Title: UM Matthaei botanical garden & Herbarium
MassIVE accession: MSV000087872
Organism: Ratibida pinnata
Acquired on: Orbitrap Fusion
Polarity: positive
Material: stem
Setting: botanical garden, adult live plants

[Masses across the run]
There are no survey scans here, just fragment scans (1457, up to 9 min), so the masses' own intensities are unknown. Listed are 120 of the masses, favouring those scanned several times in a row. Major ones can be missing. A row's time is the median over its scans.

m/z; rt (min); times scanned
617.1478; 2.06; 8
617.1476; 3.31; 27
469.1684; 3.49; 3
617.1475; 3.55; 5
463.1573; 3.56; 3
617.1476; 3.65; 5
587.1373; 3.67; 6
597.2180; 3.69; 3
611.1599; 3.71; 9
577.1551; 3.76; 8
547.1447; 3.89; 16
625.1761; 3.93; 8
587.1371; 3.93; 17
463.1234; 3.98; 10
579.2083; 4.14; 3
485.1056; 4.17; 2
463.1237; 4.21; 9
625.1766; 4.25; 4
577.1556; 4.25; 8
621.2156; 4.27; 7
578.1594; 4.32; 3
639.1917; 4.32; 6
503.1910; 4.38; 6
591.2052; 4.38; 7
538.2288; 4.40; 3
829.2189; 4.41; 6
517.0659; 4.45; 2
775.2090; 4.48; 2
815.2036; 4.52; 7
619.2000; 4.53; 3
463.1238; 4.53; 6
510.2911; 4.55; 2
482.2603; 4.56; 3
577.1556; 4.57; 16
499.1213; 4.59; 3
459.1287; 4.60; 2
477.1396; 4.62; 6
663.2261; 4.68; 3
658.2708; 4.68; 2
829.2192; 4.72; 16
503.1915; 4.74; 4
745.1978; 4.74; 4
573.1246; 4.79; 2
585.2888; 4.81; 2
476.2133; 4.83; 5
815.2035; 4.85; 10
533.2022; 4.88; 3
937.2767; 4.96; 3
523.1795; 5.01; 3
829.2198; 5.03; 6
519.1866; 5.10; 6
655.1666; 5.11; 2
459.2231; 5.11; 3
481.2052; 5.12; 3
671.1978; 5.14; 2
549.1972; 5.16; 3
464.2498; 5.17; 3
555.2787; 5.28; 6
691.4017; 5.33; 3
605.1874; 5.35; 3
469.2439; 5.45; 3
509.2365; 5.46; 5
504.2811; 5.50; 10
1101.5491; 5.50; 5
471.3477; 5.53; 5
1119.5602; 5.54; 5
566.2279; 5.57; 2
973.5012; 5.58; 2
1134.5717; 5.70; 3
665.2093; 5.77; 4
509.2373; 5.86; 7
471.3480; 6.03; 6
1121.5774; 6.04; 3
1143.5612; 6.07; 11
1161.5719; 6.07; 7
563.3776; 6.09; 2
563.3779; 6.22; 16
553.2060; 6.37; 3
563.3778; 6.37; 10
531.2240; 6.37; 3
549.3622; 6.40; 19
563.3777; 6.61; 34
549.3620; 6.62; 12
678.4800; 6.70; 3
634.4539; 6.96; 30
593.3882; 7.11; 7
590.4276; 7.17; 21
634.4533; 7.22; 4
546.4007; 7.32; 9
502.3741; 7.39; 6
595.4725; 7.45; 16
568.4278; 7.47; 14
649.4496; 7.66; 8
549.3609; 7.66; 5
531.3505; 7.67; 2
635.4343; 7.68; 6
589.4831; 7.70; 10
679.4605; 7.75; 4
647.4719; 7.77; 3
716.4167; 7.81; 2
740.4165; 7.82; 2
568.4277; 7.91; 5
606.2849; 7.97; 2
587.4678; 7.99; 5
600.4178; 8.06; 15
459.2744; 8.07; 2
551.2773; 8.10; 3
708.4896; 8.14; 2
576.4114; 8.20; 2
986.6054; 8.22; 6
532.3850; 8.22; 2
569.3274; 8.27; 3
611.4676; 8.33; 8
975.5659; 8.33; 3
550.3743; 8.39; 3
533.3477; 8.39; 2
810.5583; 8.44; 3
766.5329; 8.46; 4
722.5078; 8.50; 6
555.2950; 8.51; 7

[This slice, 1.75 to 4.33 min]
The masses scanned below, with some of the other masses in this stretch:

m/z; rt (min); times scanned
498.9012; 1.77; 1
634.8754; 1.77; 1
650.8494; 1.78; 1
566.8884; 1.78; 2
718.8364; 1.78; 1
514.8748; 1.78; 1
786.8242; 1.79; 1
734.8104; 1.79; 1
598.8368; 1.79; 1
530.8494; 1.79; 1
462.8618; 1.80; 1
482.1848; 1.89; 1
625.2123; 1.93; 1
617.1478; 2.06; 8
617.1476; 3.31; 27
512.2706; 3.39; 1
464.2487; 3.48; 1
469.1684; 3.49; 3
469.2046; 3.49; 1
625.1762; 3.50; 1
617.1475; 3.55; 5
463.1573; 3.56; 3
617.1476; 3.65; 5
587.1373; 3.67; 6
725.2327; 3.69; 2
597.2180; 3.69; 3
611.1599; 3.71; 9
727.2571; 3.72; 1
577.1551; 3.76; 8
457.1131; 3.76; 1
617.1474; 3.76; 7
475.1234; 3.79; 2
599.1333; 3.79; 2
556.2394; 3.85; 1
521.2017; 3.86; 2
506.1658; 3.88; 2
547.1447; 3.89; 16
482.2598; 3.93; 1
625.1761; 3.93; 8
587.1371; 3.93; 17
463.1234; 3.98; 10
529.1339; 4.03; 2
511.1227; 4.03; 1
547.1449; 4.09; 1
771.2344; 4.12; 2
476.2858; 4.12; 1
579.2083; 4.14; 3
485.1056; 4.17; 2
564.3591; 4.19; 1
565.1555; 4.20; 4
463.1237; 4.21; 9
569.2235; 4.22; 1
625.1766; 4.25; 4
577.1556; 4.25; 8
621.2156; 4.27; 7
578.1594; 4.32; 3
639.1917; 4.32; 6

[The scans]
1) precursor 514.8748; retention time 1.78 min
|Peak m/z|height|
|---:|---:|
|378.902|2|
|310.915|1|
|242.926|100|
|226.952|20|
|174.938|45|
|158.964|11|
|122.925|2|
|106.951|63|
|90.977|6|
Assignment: Reads as inorganic or metal-containing ion.

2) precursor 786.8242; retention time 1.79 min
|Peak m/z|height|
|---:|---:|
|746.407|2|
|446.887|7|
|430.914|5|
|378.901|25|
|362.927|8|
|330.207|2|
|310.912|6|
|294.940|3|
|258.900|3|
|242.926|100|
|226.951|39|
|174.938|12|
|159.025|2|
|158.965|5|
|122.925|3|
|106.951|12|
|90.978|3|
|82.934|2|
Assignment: Reads as salt cluster ion (C11H7O18F6Na9K+).

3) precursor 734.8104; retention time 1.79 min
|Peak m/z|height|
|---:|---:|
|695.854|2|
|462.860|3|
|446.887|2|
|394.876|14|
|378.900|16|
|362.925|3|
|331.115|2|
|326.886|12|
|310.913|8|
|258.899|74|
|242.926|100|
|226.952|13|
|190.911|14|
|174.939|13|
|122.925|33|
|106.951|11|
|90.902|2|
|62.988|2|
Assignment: Reads as salt cluster ion (C10O10F15Na4K2+).

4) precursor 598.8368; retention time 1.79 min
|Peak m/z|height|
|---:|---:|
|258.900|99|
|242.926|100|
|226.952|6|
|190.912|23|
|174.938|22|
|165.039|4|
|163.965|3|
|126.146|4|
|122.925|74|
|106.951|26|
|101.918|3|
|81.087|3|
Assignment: Reads as inorganic or metal-containing ion.

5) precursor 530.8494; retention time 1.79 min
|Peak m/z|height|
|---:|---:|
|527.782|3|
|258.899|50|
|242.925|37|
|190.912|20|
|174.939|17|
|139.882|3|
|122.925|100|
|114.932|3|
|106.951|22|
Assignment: Reads as inorganic or metal-containing ion.

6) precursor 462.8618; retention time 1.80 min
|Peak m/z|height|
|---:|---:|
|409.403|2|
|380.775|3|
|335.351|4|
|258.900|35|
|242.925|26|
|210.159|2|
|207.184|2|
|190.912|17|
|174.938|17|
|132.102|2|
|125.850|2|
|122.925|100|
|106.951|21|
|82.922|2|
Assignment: Reads as inorganic or metal-containing ion.

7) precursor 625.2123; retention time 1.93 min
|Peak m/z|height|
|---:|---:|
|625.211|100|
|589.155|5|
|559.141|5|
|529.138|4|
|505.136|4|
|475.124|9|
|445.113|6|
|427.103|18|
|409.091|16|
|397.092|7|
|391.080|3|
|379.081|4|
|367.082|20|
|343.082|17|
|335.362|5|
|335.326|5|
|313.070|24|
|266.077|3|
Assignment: Ion formula probably C27H38NaO15+. This ion alone may not settle the call.

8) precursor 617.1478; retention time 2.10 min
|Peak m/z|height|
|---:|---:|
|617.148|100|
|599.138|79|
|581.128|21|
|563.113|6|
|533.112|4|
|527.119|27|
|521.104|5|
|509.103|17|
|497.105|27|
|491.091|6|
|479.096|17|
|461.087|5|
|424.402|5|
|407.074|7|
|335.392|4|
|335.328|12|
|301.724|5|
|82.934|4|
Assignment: [M+Na]+ of C27H30O15, probably Vicenin 2, O=c1cc(-c2ccc(O)cc2)oc2c(C3OC(CO)C(O)C(O)C3O)c(O)c(C3OC(CO)C(O)C(O)C3O)c(O)c12. Class: Flavonoids.
Fragment ions: 617.148 C27H30NaO15+ (precursor) | 599.138 C27H28NaO14+ (loss of H2O) | 527.119 C26H23O12+ | 497.105 C23H22NaO11+ (loss of C4H8O4) | 479.096 C23H20NaO10+ (loss of C4H10O5) | 461.087 C25H17O9+ | 407.074 C20H16NaO8+
Candidates for C27H30O15 [M+Na]+, with the chance of each: 81% Vicenin 2, O=c1cc(-c2ccc(O)cc2)oc2c(C3OC(CO)C(O)C(O)C3O)c(O)c(C3OC(CO)C(O)C(O)C3O)c(O)c12 | 4% O=c1c(-c2ccc(O)cc2)coc2c(C3OC(CO)C(O)C(O)C3O)c(O)c(C3OC(CO)C(O)C(O)C3O)c(O)c12 | 15% none of these

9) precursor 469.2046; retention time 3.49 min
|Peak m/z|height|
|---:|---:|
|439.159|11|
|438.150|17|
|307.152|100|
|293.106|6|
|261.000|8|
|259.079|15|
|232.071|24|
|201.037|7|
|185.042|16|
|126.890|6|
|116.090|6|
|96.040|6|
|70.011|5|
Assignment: Ion formula probably C21H34NaO10+.
Fragment ions: 439.159 C19H28NaO10+ (loss of C2H6) | 307.152 C15H24NaO5+ (loss of C6H10O5) | 259.079 C9H16NaO7+ | 232.071 C11H13NaO4+• | 201.037 C6H10NaO6+ | 185.042 C6H10NaO5+

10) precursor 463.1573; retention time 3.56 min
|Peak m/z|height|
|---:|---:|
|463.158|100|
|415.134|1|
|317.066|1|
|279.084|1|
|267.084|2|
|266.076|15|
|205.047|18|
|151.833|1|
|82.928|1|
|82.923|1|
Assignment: Tentatively COc1cc(C(O)C(CO)Oc2c(OC)cc(C(O)C(O)CO)cc2OC)ccc1O (C21H28O10, [M+Na]+).
Fragment ions: 463.158 C21H28NaO10+ (precursor) | 279.084 C12H16NaO6+ (loss of C9H12O4) | 267.084 C11H16NaO6+ (loss of C10H12O4) | 266.076 C11H15NaO6+• | 205.047 C9H10NaO4+
Candidates for C21H28O10 [M+Na]+, with the chance of each: 60% COc1cc(C(O)C(CO)Oc2c(OC)cc(C(O)C(O)CO)cc2OC)ccc1O | 40% none of these

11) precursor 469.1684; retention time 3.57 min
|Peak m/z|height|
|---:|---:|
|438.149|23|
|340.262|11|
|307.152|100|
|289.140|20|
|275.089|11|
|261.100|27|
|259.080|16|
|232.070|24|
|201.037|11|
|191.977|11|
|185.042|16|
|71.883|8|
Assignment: No confident match or formula.

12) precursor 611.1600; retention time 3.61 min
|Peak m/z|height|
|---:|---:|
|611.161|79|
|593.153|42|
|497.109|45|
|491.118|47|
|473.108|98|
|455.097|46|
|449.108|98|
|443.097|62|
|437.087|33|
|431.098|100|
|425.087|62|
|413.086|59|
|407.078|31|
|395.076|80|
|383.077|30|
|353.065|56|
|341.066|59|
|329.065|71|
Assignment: Ion formula C27H31O16+; adduct and structure open.
Fragment ions: 611.161 C27H31O16+ (precursor) | 593.153 C27H29O15+ (loss of H2O) | 497.109 C25H21O11+ | 491.118 C23H23O12+ (loss of C4H8O4) | 473.108 C23H21O11+ (loss of C4H10O5) | 449.108 C21H21O11+ (loss of C6H10O5) | 443.097 C22H19O10+ (loss of C5H12O6) | 431.098 C21H19O10+ (loss of C6H12O6) | 413.086 C21H17O9+ (loss of C6H14O7) | 383.077 C20H15O8+ | 353.065 C19H13O7+ | 341.066 C18H13O7+ | 329.065 C17H13O7+

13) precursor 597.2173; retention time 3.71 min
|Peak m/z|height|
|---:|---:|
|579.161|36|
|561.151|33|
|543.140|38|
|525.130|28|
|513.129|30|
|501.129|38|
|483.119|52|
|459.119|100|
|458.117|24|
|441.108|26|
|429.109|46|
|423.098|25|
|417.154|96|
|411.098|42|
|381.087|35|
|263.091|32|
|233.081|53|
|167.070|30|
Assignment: Ion formula C28H37O14+; adduct and structure open. A better scan would help confirm this. Some main peaks are unassigned, so the spectrum may be mixed.

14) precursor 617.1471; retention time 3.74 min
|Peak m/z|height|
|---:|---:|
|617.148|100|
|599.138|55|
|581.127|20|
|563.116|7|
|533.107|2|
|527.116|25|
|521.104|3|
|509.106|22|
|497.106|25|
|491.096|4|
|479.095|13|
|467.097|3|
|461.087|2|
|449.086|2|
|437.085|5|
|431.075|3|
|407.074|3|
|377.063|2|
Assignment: [M+Na]+ of C27H30O15, probably Vicenin 2, O=c1cc(-c2ccc(O)cc2)oc2c(C3OC(CO)C(O)C(O)C3O)c(O)c(C3OC(CO)C(O)C(O)C3O)c(O)c12.
Fragment ions: 617.148 C27H30NaO15+ (precursor) | 599.138 C27H28NaO14+ (loss of H2O) | 527.116 C24H24NaO12+ (loss of C3H6O3) | 509.106 C24H22NaO11+ (loss of C3H8O4) | 497.106 C23H22NaO11+ (loss of C4H8O4) | 479.095 C23H20NaO10+ (loss of C4H10O5) | 461.087 C25H17O9+ | 437.085 C21H18NaO9+ (loss of C6H12O6) | 407.074 C20H16NaO8+ | 377.063 C19H14NaO7+
Candidates for C27H30O15 [M+Na]+, with the chance of each: 83% Vicenin 2, O=c1cc(-c2ccc(O)cc2)oc2c(C3OC(CO)C(O)C(O)C3O)c(O)c(C3OC(CO)C(O)C(O)C3O)c(O)c12 | 4% O=c1c(-c2ccc(O)cc2)coc2c(C3OC(CO)C(O)C(O)C3O)c(O)c(C3OC(CO)C(O)C(O)C3O)c(O)c12 | 13% none of these

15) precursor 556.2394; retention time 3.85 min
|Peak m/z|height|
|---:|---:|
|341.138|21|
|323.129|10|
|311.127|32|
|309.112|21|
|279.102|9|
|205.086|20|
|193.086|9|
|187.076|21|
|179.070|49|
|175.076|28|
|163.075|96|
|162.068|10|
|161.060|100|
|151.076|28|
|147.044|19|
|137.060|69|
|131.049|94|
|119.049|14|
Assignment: [M+NH4]+ of C26H34O12; a weak lead is COc1cc(C(OC2OC(CO)C(O)C(O)C2O)C(CO)Oc2ccc(C=CCO)cc2OC)ccc1O or something close to it.
Fragment ions: 279.102 C18H15O3+ | 205.086 C12H13O3+ | 193.086 C11H13O3+ | 187.076 C12H11O2+ | 179.070 C10H11O3+ | 175.076 C11H11O2+ | 163.075 C10H11O2+ | 162.068 C10H10O2+• | 161.060 C10H9O2+ | 151.076 C9H11O2+ | 147.044 C9H7O2+ | 137.060 C8H9O2+ | 131.049 C9H7O+ | 119.049 C8H7O+

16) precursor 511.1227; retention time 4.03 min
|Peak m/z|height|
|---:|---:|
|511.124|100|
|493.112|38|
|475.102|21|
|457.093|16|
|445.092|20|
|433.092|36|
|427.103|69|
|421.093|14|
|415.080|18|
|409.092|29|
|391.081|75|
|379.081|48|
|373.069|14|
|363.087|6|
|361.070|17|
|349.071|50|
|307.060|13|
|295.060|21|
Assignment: C26H23O11+; most likely C26H26O13 as [M+H-2H2O]+. No structure assigned.
Fragment ions: 511.124 C26H23O11+ (precursor) | 493.112 C26H21O10+ (loss of H2O) | 475.102 C26H19O9+ (loss of 2 H2O) | 457.093 C26H17O8+ (loss of 3 H2O) | 445.092 C25H17O8+ | 433.092 C24H17O8+ (loss of C2H6O3) | 427.103 C22H19O9+ (loss of C4H4O2) | 421.093 C23H17O8+ (loss of C3H6O3) | 415.080 C24H15O7+ | 409.092 C22H17O8+ (loss of C4H6O3) | 391.081 C22H15O7+ (loss of C4H8O4) | 379.081 C21H15O7+ (loss of C5H8O4) | 363.087 C21H15O6+ (loss of C5H8O5) | 361.070 C21H13O6+ (loss of C5H10O5) | 349.071 C20H13O6+ (loss of C6H10O5) | 307.060 C18H11O5+ | 295.060 C17H11O5+

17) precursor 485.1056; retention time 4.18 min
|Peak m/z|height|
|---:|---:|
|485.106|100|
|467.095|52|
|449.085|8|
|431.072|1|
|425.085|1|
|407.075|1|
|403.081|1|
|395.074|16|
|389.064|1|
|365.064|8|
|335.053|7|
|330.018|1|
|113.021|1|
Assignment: [M+Na]+ of C22H22O11; probably Isoscoparin, COc1cc(-c2cc(=O)c3c(O)c(C4OC(CO)C(O)C(O)C4O)c(O)cc3o2)ccc1O or a near isomer.
Fragment ions: 485.106 C22H22NaO11+ (precursor) | 467.095 C22H20NaO10+ (loss of H2O) | 395.074 C19H16NaO8+ (loss of C3H6O3) | 365.064 C18H14NaO7+ (loss of C4H8O4) | 335.053 C17H12NaO6+ (loss of C5H10O5)
Candidates for C22H22O11 [M+Na]+, with the chance of each: 9% Isoscoparin, COc1cc(-c2cc(=O)c3c(O)c(C4OC(CO)C(O)C(O)C4O)c(O)cc3o2)ccc1O | 4% Swertiajaponin, COc1cc2oc(-c3ccc(O)c(O)c3)cc(=O)c2c(O)c1C1OC(CO)C(O)C(O)C1O | 87% none of these

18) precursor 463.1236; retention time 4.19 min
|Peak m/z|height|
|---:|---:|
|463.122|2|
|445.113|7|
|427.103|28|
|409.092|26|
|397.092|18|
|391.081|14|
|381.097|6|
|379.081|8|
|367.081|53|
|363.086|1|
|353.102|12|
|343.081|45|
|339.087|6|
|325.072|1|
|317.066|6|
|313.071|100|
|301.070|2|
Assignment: Appears at about the same time as scan 17, and together they fit one molecule, C22H22O11, as [M+Na]+ there and [M+H]+ here. So this ion is probably C22H23O11+.
Fragment ions: 463.122 C22H23O11+ (precursor) | 445.113 C22H21O10+ (loss of H2O) | 427.103 C22H19O9+ (loss of 2 H2O) | 409.092 C22H17O8+ (loss of 3 H2O) | 397.092 C21H17O8+ | 391.081 C22H15O7+ | 381.097 C21H17O7+ | 379.081 C21H15O7+ | 367.081 C20H15O7+ | 353.102 C20H17O6+ (loss of C2H6O5) | 343.081 C18H15O7+ (loss of C4H8O4) | 339.087 C19H15O6+ (loss of C3H8O5) | 317.066 C16H13O7+ (loss of C6H10O4) | 313.071 C17H13O6+ (loss of C5H10O5)

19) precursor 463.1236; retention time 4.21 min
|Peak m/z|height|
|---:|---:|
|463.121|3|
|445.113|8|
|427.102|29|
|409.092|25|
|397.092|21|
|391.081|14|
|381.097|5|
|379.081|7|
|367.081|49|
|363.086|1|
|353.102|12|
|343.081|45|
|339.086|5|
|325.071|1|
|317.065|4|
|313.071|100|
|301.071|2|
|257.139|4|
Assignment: Appears at about the same time as scan 17, and the two masses fit one molecule, C22H22O11, as [M+Na]+ there and [M+H]+ here. So this ion is probably C22H23O11+.
Fragment ions: 463.121 C22H23O11+ (precursor) | 445.113 C22H21O10+ (loss of H2O) | 427.102 C22H19O9+ (loss of 2 H2O) | 409.092 C22H17O8+ (loss of 3 H2O) | 397.092 C21H17O8+ | 391.081 C22H15O7+ | 381.097 C21H17O7+ | 379.081 C21H15O7+ | 367.081 C20H15O7+ | 353.102 C20H17O6+ (loss of C2H6O5) | 343.081 C18H15O7+ (loss of C4H8O4) | 339.086 C19H15O6+ (loss of C3H8O5) | 317.065 C16H13O7+ (loss of C6H10O4) | 313.071 C17H13O6+ (loss of C5H10O5)

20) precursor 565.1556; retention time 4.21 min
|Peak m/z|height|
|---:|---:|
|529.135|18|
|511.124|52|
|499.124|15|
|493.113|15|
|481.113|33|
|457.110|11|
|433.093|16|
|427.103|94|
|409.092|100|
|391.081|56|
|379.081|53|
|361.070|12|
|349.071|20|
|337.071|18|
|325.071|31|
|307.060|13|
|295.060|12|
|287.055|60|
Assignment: Level 2: Isoschaftoside | C26H28O14 | [M+H]+ | C(O)C1OC(c2c(O)c(C3OCC(O)C(O)C3O)c(O)c3c(=O)cc(-c4ccc(O)cc4)oc23)C(O)C(O)C1O Could also be Schaftoside (O=c1cc(-c2ccc(O)cc2)oc2c(C3OCC(O)C(O)C3O)c(O)c(C3OC(CO)C(O)C(O)C3O)c(O)c12).
Fragment ions: 529.135 C26H25O12+ (loss of 2 H2O) | 511.124 C26H23O11+ (loss of 3 H2O) | 499.124 C25H23O11+ | 493.113 C26H21O10+ | 481.113 C25H21O10+ | 433.093 C24H17O8+ | 427.103 C22H19O9+ (loss of C4H10O5) | 337.071 C19H13O6+ | 325.071 C18H13O6+ | 307.060 C18H11O5+ | 295.060 C17H11O5+

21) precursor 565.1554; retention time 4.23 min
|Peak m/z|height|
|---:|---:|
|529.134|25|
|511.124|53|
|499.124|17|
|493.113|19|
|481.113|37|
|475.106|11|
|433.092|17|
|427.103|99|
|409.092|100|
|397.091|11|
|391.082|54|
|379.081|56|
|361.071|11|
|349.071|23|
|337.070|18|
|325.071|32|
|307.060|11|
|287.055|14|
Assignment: Level 2: Isoschaftoside | C26H28O14 | [M+H]+ | O=c1cc(-c2ccc(O)cc2)oc2c(C3OC(CO)C(O)C(O)C3O)c(O)c(C3OCC(O)C(O)C3O)c(O)c12 Could also be Schaftoside (O=c1cc(-c2ccc(O)cc2)oc2c(C3OCC(O)C(O)C3O)c(O)c(C3OC(CO)C(O)C(O)C3O)c(O)c12).
Fragment ions: 529.134 C26H25O12+ (loss of 2 H2O) | 511.124 C26H23O11+ (loss of 3 H2O) | 499.124 C25H23O11+ | 493.113 C26H21O10+ | 481.113 C25H21O10+ | 433.092 C24H17O8+ | 427.103 C22H19O9+ (loss of C4H10O5) | 337.070 C19H13O6+ | 325.071 C18H13O6+ | 307.060 C18H11O5+

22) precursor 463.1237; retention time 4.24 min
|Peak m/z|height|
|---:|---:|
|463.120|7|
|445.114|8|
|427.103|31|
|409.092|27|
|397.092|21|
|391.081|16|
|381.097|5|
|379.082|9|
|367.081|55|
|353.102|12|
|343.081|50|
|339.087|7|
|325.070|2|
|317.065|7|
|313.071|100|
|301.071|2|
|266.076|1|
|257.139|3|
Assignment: Elutes with scan 17, and the two masses fit one molecule, C22H22O11, as [M+Na]+ there and [M+H]+ here. The ion is then C22H23O11+.
Fragment ions: 463.120 C22H23O11+ (precursor) | 445.114 C22H21O10+ (loss of H2O) | 427.103 C22H19O9+ (loss of 2 H2O) | 409.092 C22H17O8+ (loss of 3 H2O) | 397.092 C21H17O8+ | 391.081 C22H15O7+ | 381.097 C21H17O7+ | 379.082 C21H15O7+ | 367.081 C20H15O7+ | 353.102 C20H17O6+ (loss of C2H6O5) | 343.081 C18H15O7+ (loss of C4H8O4) | 339.087 C19H15O6+ (loss of C3H8O5) | 317.065 C16H13O7+ (loss of C6H10O4) | 313.071 C17H13O6+ (loss of C5H10O5)

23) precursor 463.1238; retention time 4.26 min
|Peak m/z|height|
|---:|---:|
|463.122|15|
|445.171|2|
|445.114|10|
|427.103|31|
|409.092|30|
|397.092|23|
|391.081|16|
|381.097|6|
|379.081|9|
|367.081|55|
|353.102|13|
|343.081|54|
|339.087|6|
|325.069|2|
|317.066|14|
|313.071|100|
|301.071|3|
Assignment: Elutes with scan 17, and the two masses fit one molecule, C22H22O11, as [M+Na]+ there and [M+H]+ here. That would make the ion C22H23O11+.
Fragment ions: 463.122 C22H23O11+ (precursor) | 445.114 C22H21O10+ (loss of H2O) | 427.103 C22H19O9+ (loss of 2 H2O) | 409.092 C22H17O8+ (loss of 3 H2O) | 397.092 C21H17O8+ | 391.081 C22H15O7+ | 381.097 C21H17O7+ | 379.081 C21H15O7+ | 367.081 C20H15O7+ | 353.102 C20H17O6+ (loss of C2H6O5) | 343.081 C18H15O7+ (loss of C4H8O4) | 339.087 C19H15O6+ (loss of C3H8O5) | 317.066 C16H13O7+ (loss of C6H10O4) | 313.071 C17H13O6+ (loss of C5H10O5)

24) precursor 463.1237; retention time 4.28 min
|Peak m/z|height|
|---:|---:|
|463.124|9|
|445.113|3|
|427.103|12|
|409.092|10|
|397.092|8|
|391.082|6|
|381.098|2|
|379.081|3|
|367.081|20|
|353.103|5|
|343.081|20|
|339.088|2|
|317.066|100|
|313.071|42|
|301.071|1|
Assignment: Comes out with scan 17, and the two masses fit one molecule, C22H22O11, as [M+Na]+ there and [M+H]+ here. So this ion is probably C22H23O11+.
Fragment ions: 463.124 C22H23O11+ (precursor) | 427.103 C22H19O9+ (loss of 2 H2O) | 409.092 C22H17O8+ (loss of 3 H2O) | 397.092 C21H17O8+ | 391.082 C22H15O7+ | 367.081 C20H15O7+ | 353.103 C20H17O6+ (loss of C2H6O5) | 343.081 C18H15O7+ (loss of C4H8O4) | 317.066 C16H13O7+ (loss of C6H10O4) | 313.071 C17H13O6+ (loss of C5H10O5)

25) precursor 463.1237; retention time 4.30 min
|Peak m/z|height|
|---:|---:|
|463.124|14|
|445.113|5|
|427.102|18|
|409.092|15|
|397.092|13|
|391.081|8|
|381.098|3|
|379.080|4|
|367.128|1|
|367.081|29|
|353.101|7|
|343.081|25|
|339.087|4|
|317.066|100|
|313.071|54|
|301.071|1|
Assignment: Comes out with scan 17, and the two masses fit one molecule, C22H22O11, as [M+Na]+ there and [M+H]+ here. That would make the ion C22H23O11+.
Fragment ions: 463.124 C22H23O11+ (precursor) | 445.113 C22H21O10+ (loss of H2O) | 427.102 C22H19O9+ (loss of 2 H2O) | 409.092 C22H17O8+ (loss of 3 H2O) | 397.092 C21H17O8+ | 391.081 C22H15O7+ | 367.081 C20H15O7+ | 353.101 C20H17O6+ (loss of C2H6O5) | 343.081 C18H15O7+ (loss of C4H8O4) | 317.066 C16H13O7+ (loss of C6H10O4) | 313.071 C17H13O6+ (loss of C5H10O5)

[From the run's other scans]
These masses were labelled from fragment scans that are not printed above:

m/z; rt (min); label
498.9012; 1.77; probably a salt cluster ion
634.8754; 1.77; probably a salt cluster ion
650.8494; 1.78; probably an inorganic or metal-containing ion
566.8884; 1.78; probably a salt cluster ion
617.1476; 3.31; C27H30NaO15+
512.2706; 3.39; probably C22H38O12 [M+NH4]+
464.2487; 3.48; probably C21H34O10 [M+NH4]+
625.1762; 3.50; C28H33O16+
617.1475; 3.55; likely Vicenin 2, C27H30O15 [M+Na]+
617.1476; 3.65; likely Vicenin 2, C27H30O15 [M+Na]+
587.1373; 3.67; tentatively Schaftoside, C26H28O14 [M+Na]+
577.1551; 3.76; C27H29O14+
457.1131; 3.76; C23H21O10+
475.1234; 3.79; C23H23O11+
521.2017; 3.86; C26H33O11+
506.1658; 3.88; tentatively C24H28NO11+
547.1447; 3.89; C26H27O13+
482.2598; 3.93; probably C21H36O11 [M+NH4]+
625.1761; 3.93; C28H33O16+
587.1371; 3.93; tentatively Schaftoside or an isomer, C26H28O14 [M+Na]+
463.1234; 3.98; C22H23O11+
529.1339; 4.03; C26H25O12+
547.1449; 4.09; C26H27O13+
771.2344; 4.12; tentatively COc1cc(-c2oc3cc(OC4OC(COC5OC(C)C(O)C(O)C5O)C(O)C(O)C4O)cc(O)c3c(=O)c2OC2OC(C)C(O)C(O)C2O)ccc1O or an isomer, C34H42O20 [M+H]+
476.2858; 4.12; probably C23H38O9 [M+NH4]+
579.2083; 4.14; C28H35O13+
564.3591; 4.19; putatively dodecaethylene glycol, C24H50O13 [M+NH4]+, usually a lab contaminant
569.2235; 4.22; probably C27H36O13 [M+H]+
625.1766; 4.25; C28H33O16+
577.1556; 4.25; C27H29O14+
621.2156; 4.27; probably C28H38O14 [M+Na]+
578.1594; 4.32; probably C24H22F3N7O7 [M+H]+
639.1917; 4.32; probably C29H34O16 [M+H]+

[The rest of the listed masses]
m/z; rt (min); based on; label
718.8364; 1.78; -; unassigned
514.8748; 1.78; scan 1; probably an inorganic or metal-containing ion
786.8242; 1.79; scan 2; probably a salt cluster ion
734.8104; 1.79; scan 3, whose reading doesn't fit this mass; unassigned
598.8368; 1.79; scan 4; probably an inorganic or metal-containing ion
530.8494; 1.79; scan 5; probably an inorganic or metal-containing ion
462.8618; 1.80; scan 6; probably an inorganic or metal-containing ion
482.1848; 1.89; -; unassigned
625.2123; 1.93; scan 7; tentatively C27H38NaO15+
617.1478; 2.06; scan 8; likely Vicenin 2, C27H30O15 [M+Na]+
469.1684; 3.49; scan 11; unassigned
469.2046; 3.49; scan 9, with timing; probably [M+Na]+ of the molecule that gives 464.2487 (C21H34O10)
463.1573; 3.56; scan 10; tentatively COc1cc(C(O)C(CO)Oc2c(OC)cc(C(O)C(O)CO)cc2OC)ccc1O, C21H28O10 [M+Na]+
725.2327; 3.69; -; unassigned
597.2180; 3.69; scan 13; probably C28H37O14+ (the spectrum may be mixed)
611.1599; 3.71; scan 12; C27H31O16+
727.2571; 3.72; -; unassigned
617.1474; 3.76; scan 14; likely Vicenin 2, C27H30O15 [M+Na]+
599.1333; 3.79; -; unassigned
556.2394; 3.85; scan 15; tentatively COc1cc(C(OC2OC(CO)C(O)C(O)C2O)C(CO)Oc2ccc(C=CCO)cc2OC)ccc1O or an isomer, C26H34O12 [M+NH4]+
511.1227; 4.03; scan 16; probably C26H26O13 [M+H-2H2O]+
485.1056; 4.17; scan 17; likely Isoscoparin or an isomer, C22H22O11 [M+Na]+
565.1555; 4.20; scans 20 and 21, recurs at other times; putatively Isoschaftoside or an isomer, C26H28O14 [M+H]+ (perhaps background, or a peak's tail)
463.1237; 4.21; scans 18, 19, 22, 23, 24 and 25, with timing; probably [M+H]+ of the molecule that gives 485.1056 (likely Isoscoparin or an isomer)

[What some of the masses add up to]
- At 3.48 min, 2 masses probably come from one molecule, C21H34O10: 464.2487 [M+NH4]+ and 469.2046 [M+Na]+.
- At 4.17 min, 2 masses probably come from one molecule, likely Isoscoparin or an isomer (C22H22O11): 485.1056 [M+Na]+ and 463.1237 [M+H]+.